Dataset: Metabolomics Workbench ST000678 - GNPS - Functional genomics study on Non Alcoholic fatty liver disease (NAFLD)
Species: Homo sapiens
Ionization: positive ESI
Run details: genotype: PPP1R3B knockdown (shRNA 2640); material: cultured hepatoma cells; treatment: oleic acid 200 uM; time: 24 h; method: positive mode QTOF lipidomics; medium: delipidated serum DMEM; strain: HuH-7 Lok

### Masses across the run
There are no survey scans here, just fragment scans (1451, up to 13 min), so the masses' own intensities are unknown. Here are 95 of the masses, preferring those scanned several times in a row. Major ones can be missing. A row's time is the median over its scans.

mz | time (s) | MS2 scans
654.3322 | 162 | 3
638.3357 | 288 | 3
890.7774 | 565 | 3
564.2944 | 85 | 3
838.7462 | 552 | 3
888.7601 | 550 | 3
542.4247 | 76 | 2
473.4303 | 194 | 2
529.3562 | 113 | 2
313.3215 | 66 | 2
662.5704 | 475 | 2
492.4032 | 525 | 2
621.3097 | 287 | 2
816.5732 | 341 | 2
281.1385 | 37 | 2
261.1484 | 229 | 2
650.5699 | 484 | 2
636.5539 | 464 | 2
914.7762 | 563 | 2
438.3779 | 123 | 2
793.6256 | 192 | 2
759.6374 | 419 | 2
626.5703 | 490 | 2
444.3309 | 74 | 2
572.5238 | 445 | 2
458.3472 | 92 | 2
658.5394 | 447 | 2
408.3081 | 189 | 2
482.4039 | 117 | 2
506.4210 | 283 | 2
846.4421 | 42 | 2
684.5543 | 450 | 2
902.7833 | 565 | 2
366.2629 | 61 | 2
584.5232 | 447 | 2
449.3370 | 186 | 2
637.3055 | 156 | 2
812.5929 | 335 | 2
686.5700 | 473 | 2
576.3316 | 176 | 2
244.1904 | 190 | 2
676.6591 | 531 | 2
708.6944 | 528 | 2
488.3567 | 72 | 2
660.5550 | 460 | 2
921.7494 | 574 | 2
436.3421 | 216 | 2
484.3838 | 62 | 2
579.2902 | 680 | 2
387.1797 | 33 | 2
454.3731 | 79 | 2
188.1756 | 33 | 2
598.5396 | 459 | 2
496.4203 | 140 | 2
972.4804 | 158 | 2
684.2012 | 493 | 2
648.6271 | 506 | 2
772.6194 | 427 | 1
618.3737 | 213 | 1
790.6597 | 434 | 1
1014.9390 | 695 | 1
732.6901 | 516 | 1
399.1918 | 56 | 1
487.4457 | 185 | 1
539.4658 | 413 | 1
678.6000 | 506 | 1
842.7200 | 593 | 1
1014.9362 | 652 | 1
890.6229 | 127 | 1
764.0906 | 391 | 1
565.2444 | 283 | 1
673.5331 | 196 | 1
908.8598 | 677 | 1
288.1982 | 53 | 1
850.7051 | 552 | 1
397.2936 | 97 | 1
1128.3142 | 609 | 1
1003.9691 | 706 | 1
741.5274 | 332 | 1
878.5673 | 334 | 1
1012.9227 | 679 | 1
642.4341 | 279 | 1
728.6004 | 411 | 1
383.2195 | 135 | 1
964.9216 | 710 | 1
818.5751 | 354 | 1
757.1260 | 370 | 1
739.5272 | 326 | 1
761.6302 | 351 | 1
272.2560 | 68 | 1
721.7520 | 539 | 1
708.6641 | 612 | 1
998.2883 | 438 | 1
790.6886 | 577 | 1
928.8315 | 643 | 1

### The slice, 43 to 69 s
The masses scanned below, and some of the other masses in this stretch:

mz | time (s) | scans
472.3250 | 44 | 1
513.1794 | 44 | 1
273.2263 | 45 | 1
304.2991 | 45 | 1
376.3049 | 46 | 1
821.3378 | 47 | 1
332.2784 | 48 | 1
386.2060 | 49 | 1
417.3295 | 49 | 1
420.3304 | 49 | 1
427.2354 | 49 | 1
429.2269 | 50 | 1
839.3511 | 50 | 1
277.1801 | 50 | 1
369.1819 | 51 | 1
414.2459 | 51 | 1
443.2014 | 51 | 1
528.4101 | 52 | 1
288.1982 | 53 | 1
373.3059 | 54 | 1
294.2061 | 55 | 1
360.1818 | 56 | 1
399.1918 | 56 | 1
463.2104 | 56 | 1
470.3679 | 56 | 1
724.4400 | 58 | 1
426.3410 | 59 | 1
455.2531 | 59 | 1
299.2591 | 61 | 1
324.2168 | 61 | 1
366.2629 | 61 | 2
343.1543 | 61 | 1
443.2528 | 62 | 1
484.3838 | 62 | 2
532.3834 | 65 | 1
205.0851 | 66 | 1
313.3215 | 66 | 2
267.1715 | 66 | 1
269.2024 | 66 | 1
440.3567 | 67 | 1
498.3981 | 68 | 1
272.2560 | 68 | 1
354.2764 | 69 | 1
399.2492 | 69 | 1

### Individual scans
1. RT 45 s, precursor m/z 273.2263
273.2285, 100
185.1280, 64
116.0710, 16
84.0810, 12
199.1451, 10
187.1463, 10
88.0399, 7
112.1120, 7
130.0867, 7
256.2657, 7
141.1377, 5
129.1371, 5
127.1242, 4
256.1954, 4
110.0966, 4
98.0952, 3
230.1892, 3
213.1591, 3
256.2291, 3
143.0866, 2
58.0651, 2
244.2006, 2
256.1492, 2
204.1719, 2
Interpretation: The ion is C13H29N4O2+. Confidence 0.92.
Annotated peaks:
  273.2285 = C13H29N4O2+ (precursor)
  213.1591 = C11H21N2O2+ loss of C2H8N2
  199.1451 = C10H19N2O2+ loss of C3H10N2
  185.1280 = C9H17N2O2+ loss of C4H12N2
  141.1377 = C8H17N2+
  130.0867 = C6H12NO2+
  116.0710 = C5H10NO2+
  112.1120 = C7H14N+
  110.0966 = C7H12N+
  88.0399 = C3H6NO2+
  84.0810 = C5H10N+

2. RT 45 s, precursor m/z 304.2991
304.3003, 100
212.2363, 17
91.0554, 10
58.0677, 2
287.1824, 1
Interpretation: The ion is C21H38N+. Confidence 1.00.
Annotated peaks:
  304.3003 = C21H38N+ (precursor)
  212.2363 = C14H30N+ loss of C7H8
  91.0554 = C7H7+

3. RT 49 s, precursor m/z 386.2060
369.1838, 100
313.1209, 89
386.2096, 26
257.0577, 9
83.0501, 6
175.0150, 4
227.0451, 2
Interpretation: Best ion formula, uncertain: C19H33NO5P+. Confidence 0.57.
Annotated peaks:
  386.2096 = C19H33NO5P+ (precursor)
  369.1838 = C19H30O5P+ loss of NH3
  313.1209 = C15H22O5P+ loss of C4H11N
  257.0577 = C11H14O5P+
  83.0501 = C5H7O+

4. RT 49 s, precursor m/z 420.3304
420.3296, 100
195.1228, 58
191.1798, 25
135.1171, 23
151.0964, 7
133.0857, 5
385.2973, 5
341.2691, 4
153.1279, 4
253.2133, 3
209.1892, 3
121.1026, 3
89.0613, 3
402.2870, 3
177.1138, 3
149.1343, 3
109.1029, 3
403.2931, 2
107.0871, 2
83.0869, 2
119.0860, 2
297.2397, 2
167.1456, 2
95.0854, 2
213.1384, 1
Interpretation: C22H46NO6+; most likely C22H42O6 as [M+NH4]+. No structure assigned. Confidence 0.82.
Annotated peaks:
  420.3296 = C22H46NO6+ (precursor)
  385.2973 = C22H41O5+ loss of H2O + NH3
  341.2691 = C20H37O4+
  209.1892 = C14H25O+
  195.1228 = C8H19O5+
  191.1798 = C14H23+
  153.1279 = C10H17O+
  151.0964 = C6H15O4+
  135.1171 = C10H15+

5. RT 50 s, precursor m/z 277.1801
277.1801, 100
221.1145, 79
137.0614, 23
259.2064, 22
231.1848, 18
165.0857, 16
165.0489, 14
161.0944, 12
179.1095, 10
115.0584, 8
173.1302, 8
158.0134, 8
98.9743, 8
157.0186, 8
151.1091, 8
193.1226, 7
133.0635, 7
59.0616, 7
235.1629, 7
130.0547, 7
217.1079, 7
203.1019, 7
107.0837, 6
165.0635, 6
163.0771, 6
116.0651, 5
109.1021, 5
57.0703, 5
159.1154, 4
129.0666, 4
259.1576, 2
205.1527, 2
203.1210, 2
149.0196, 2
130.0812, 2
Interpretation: Best ion formula, uncertain: C17H25O3+.

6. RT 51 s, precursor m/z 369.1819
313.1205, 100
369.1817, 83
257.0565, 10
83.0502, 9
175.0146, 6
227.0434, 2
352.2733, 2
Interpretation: Best ion formula, uncertain: C21H25N2O4+. Confidence 0.73.
Annotated peaks:
  369.1817 = C21H25N2O4+ (precursor)
  313.1205 = C17H17N2O4+ loss of C4H8
  257.0565 = C13H9N2O4+
  83.0502 = C5H7O+

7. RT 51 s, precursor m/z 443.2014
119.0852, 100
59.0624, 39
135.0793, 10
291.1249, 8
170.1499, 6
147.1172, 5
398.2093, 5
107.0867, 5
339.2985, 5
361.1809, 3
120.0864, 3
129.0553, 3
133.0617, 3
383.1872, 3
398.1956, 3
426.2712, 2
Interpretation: Small ions: 147.1172 C11H15+, 119.0852 C9H11+.

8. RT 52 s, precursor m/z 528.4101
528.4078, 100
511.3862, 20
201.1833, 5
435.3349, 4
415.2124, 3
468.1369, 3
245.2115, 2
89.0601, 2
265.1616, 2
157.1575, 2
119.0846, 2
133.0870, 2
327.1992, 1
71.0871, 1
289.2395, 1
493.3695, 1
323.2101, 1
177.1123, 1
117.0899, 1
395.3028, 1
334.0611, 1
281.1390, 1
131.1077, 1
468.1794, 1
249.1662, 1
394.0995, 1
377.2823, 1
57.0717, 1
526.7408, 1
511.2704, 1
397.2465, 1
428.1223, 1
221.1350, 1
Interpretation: Best ion formula, uncertain: C26H58NO9+. Confidence 0.58.
Structure candidates for C26H54O9 [M+NH4]+, most likely first:
  CCCCCCCCCCOCCOCCOCCOCCOCCOCCOCCOCCO, p=0.39
  something else, p=0.61
Annotated peaks:
  528.4078 = C26H58NO9+ (precursor)
  511.3862 = C26H55O9+ loss of NH3
  327.1992 = C14H31O8+
  245.2115 = C14H29O3+
  177.1123 = C8H17O4+
  133.0870 = C6H13O3+
  119.0846 = C9H11+
  117.0899 = C6H13O2+
  89.0601 = C4H9O2+

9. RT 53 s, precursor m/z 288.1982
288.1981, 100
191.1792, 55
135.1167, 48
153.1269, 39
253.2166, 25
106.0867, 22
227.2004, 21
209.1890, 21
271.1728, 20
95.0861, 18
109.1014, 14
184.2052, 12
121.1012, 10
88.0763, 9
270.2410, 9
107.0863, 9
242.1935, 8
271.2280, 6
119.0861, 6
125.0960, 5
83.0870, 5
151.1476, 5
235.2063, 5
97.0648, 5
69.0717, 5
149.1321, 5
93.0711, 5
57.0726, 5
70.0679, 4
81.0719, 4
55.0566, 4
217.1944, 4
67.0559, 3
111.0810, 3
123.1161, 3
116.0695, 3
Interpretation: C15H30NO2S+; most likely C15H29NO2S as [M+H]+. No structure assigned. Confidence 0.92.
Structure candidates for C15H29NO2S [M+H]+, most likely first:
  2-undecyl-1,3-thiazolidine-4-carboxylic Acid, CCCCCCCCCCCC1NC(C(=O)O)CS1, p=0.50
  something else, p=0.50
Annotated peaks:
  288.1981 = C15H30NO2S+ (precursor)
  271.1728 = C15H27O2S+ loss of NH3
  242.1935 = C14H28NS+ loss of CH2O2
  227.2004 = C14H27O2+ loss of CH3NS
  209.1890 = C14H25O+ loss of CH5NOS
  191.1792 = C14H23+
  184.2052 = C12H26N+
  153.1269 = C10H17O+
  151.1476 = C11H19+
  149.1321 = C11H17+
  135.1167 = C10H15+
  125.0960 = C8H13O+
  123.1161 = C9H15+
  121.1012 = C9H13+
  119.0861 = C9H11+
  116.0695 = C5H10NO2+
  111.0810 = C7H11O+
  109.1014 = C8H13+
  107.0863 = C8H11+
  106.0867 = C4H12NO2+
  97.0648 = C6H9O+
  95.0861 = C7H11+
  88.0763 = C4H10NO+

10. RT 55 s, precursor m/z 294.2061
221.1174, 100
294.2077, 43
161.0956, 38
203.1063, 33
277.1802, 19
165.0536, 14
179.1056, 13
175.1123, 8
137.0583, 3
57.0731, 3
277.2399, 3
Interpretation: The ion is C17H28NO3+. Confidence 1.00. Likely class: Benzene and substituted derivatives.
Annotated peaks:
  294.2077 = C17H28NO3+ (precursor)
  277.1802 = C17H25O3+ loss of NH3
  221.1174 = C13H17O3+ loss of C4H11N
  179.1056 = C11H15O2+
  175.1123 = C12H15O+
  165.0536 = C9H9O3+
  161.0956 = C11H13O+

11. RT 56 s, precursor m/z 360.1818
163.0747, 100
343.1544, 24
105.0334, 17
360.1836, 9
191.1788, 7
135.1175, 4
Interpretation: Tentatively Di(propylene glycol) dibenzoate, CC(COCC(C)OC(=O)c1ccccc1)OC(=O)c1ccccc1 or a related isomer (C20H22O5, [M+NH4]+). Confidence 0.58.
Structure candidates for C20H22O5 [M+NH4]+, most likely first:
  Di(propylene glycol) dibenzoate, CC(COCC(C)OC(=O)c1ccccc1)OC(=O)c1ccccc1, p=0.40
  3-(3-benzoyloxypropoxy)propyl benzoate, O=C(OCCCOCCCOC(=O)c1ccccc1)c1ccccc1, p=0.08
  2-(2-benzoyloxypropoxy)propyl benzoate, CC(COC(=O)c1ccccc1)OCC(C)OC(=O)c1ccccc1, p=0.04
  2-(1-benzoyloxypropan-2-yloxy)propyl benzoate, CC(COC(=O)c1ccccc1)OC(C)COC(=O)c1ccccc1, p=0.03
  something else, p=0.45
Annotated peaks:
  360.1836 = C20H26NO5+ (precursor)
  343.1544 = C20H23O5+ loss of NH3
  191.1788 = C14H23+
  163.0747 = C10H11O2+
  105.0334 = C7H5O+

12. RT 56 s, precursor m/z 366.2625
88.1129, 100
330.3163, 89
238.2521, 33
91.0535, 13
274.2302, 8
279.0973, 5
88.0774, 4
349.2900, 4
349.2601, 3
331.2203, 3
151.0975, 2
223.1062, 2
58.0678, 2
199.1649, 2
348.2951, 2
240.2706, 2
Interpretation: Best ion formula, uncertain: C21H36NO4+. Confidence 0.63.
Annotated peaks:
  238.2521 = C16H32N+
  91.0535 = C7H7+
  88.1129 = C5H14N+

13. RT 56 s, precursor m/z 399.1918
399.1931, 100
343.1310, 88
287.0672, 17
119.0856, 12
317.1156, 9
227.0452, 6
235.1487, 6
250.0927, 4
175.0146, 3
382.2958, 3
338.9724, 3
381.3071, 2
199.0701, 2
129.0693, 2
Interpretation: Ranked ion formulas (unconfirmed): C22H27N2O5+, score 0.18. Mass differences fit C4H8 to 343.1310. Small ions: 119.0856 C9H11+.

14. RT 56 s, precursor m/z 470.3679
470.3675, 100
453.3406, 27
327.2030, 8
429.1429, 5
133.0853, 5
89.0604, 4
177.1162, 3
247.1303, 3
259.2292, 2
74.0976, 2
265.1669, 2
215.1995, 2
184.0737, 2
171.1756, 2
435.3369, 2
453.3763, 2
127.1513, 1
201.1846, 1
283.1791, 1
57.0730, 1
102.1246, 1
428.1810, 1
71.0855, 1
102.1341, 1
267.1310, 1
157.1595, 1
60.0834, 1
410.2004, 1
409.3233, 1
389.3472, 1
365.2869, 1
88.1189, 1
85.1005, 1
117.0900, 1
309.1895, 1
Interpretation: Best ion formula, uncertain: C23H52NO8+. This scan alone may not settle the call. Confidence 0.75.
Structure candidates for C23H48O8 [M+NH4]+, most likely first:
  CCCCCCCCCOCCOCCOCCOCCOCCOCCOCCO, p=0.27
  something else, p=0.73
Annotated peaks:
  470.3675 = C23H52NO8+ (precursor)
  453.3406 = C23H49O8+ loss of NH3
  327.2030 = C14H31O8+
  215.1995 = C13H27O2+
  133.0853 = C6H13O3+
  89.0604 = C4H9O2+

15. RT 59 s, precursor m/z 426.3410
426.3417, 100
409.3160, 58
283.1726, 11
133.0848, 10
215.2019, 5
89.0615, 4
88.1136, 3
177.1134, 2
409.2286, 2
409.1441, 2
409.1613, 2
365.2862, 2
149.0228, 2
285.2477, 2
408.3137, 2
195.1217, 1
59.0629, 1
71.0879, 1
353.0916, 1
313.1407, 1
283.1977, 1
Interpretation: C21H48NO7+; most likely C21H44O7 as [M+NH4]+. No structure assigned. Confidence 0.89. Likely class: Organooxygen compounds.
Structure candidates for C21H44O7 [M+NH4]+, most likely first:
  CCCCCCCCCOCCOCCOCCOCCOCCOCCO, p=0.45
  something else, p=0.55
Annotated peaks:
  426.3417 = C21H48NO7+ (precursor)
  409.3160 = C21H45O7+ loss of NH3
  215.2019 = C13H27O2+
  133.0848 = C6H13O3+

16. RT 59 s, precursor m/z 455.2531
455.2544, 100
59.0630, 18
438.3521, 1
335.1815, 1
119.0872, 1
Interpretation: Best ion formula, uncertain: C26H35N2O5+. Another ion of the same compound would help confirm this.

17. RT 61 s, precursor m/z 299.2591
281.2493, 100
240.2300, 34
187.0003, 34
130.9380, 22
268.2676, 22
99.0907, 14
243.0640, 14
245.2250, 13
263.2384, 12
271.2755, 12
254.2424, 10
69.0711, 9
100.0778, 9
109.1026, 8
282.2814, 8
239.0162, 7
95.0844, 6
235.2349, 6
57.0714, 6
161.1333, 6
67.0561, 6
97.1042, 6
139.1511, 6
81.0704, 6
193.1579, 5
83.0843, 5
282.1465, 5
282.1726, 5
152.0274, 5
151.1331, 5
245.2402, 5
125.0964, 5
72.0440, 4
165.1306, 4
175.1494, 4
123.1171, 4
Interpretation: Mass differences fit H2O to 281.2493, 2 H2O to 263.2384. Small ions: 99.0907 C5H11N2+, 81.0704 C6H9+.

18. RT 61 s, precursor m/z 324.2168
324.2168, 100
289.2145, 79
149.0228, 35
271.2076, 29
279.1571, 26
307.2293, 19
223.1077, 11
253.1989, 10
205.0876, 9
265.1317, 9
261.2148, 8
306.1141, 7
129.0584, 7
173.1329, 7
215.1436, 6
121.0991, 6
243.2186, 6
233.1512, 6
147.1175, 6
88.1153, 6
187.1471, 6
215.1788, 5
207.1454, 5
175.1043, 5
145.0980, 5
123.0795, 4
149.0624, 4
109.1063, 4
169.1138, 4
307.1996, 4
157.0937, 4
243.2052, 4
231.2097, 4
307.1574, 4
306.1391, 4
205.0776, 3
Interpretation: Best ion formula, uncertain: C18H30NO4+. This scan alone may not settle the call.

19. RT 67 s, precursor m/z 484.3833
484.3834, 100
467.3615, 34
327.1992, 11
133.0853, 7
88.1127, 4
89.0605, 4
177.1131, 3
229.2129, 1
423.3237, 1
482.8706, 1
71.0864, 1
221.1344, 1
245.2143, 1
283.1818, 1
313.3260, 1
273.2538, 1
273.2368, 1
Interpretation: Best ion formula, uncertain: C24H54NO8+. This scan alone may not settle the call.

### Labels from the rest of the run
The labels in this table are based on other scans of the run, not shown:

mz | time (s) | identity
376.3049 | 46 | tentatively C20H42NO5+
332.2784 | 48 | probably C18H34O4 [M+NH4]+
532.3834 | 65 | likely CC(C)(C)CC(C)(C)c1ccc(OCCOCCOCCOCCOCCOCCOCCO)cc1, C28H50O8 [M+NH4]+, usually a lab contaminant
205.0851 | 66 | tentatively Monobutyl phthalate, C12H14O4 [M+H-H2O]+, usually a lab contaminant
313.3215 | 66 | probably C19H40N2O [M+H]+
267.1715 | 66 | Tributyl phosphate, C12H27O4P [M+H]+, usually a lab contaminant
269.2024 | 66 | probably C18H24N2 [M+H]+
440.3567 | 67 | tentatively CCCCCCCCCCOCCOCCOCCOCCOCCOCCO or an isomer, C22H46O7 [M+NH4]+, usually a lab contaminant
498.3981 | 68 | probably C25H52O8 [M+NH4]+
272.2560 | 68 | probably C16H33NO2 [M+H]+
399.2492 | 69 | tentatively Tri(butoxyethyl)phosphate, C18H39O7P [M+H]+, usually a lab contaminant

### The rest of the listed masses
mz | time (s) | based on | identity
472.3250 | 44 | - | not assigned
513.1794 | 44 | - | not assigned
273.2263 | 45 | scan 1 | C13H29N4O2+
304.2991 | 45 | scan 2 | C21H38N+
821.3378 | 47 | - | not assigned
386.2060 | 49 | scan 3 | tentatively C19H33NO5P+
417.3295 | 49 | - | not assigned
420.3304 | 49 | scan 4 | probably C22H42O6 [M+NH4]+
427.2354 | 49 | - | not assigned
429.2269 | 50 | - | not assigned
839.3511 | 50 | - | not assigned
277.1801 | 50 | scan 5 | tentatively C17H25O3+
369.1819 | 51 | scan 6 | tentatively C21H25N2O4+
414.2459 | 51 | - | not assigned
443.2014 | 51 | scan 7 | not assigned
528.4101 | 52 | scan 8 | tentatively C26H58NO9+, in a PEG-type series, so probably a contaminant
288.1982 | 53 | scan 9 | probably C15H29NO2S [M+H]+
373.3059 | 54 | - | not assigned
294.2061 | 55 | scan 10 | C17H28NO3+
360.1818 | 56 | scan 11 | tentatively Di(propylene glycol) dibenzoate or an isomer, C20H22O5 [M+NH4]+, usually a lab contaminant
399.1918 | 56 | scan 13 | not assigned
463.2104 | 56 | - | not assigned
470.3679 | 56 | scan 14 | tentatively C23H52NO8+
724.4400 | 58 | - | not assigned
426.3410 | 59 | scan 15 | probably C21H44O7 [M+NH4]+
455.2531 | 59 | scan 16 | tentatively C26H35N2O5+
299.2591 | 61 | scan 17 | not assigned
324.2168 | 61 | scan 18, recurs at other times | tentatively C18H30NO4+ (perhaps background, or a peak's tail)
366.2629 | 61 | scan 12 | tentatively C21H36NO4+
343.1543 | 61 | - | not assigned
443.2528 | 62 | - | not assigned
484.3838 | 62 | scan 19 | tentatively C24H54NO8+, in a PEG-type series, so probably a contaminant
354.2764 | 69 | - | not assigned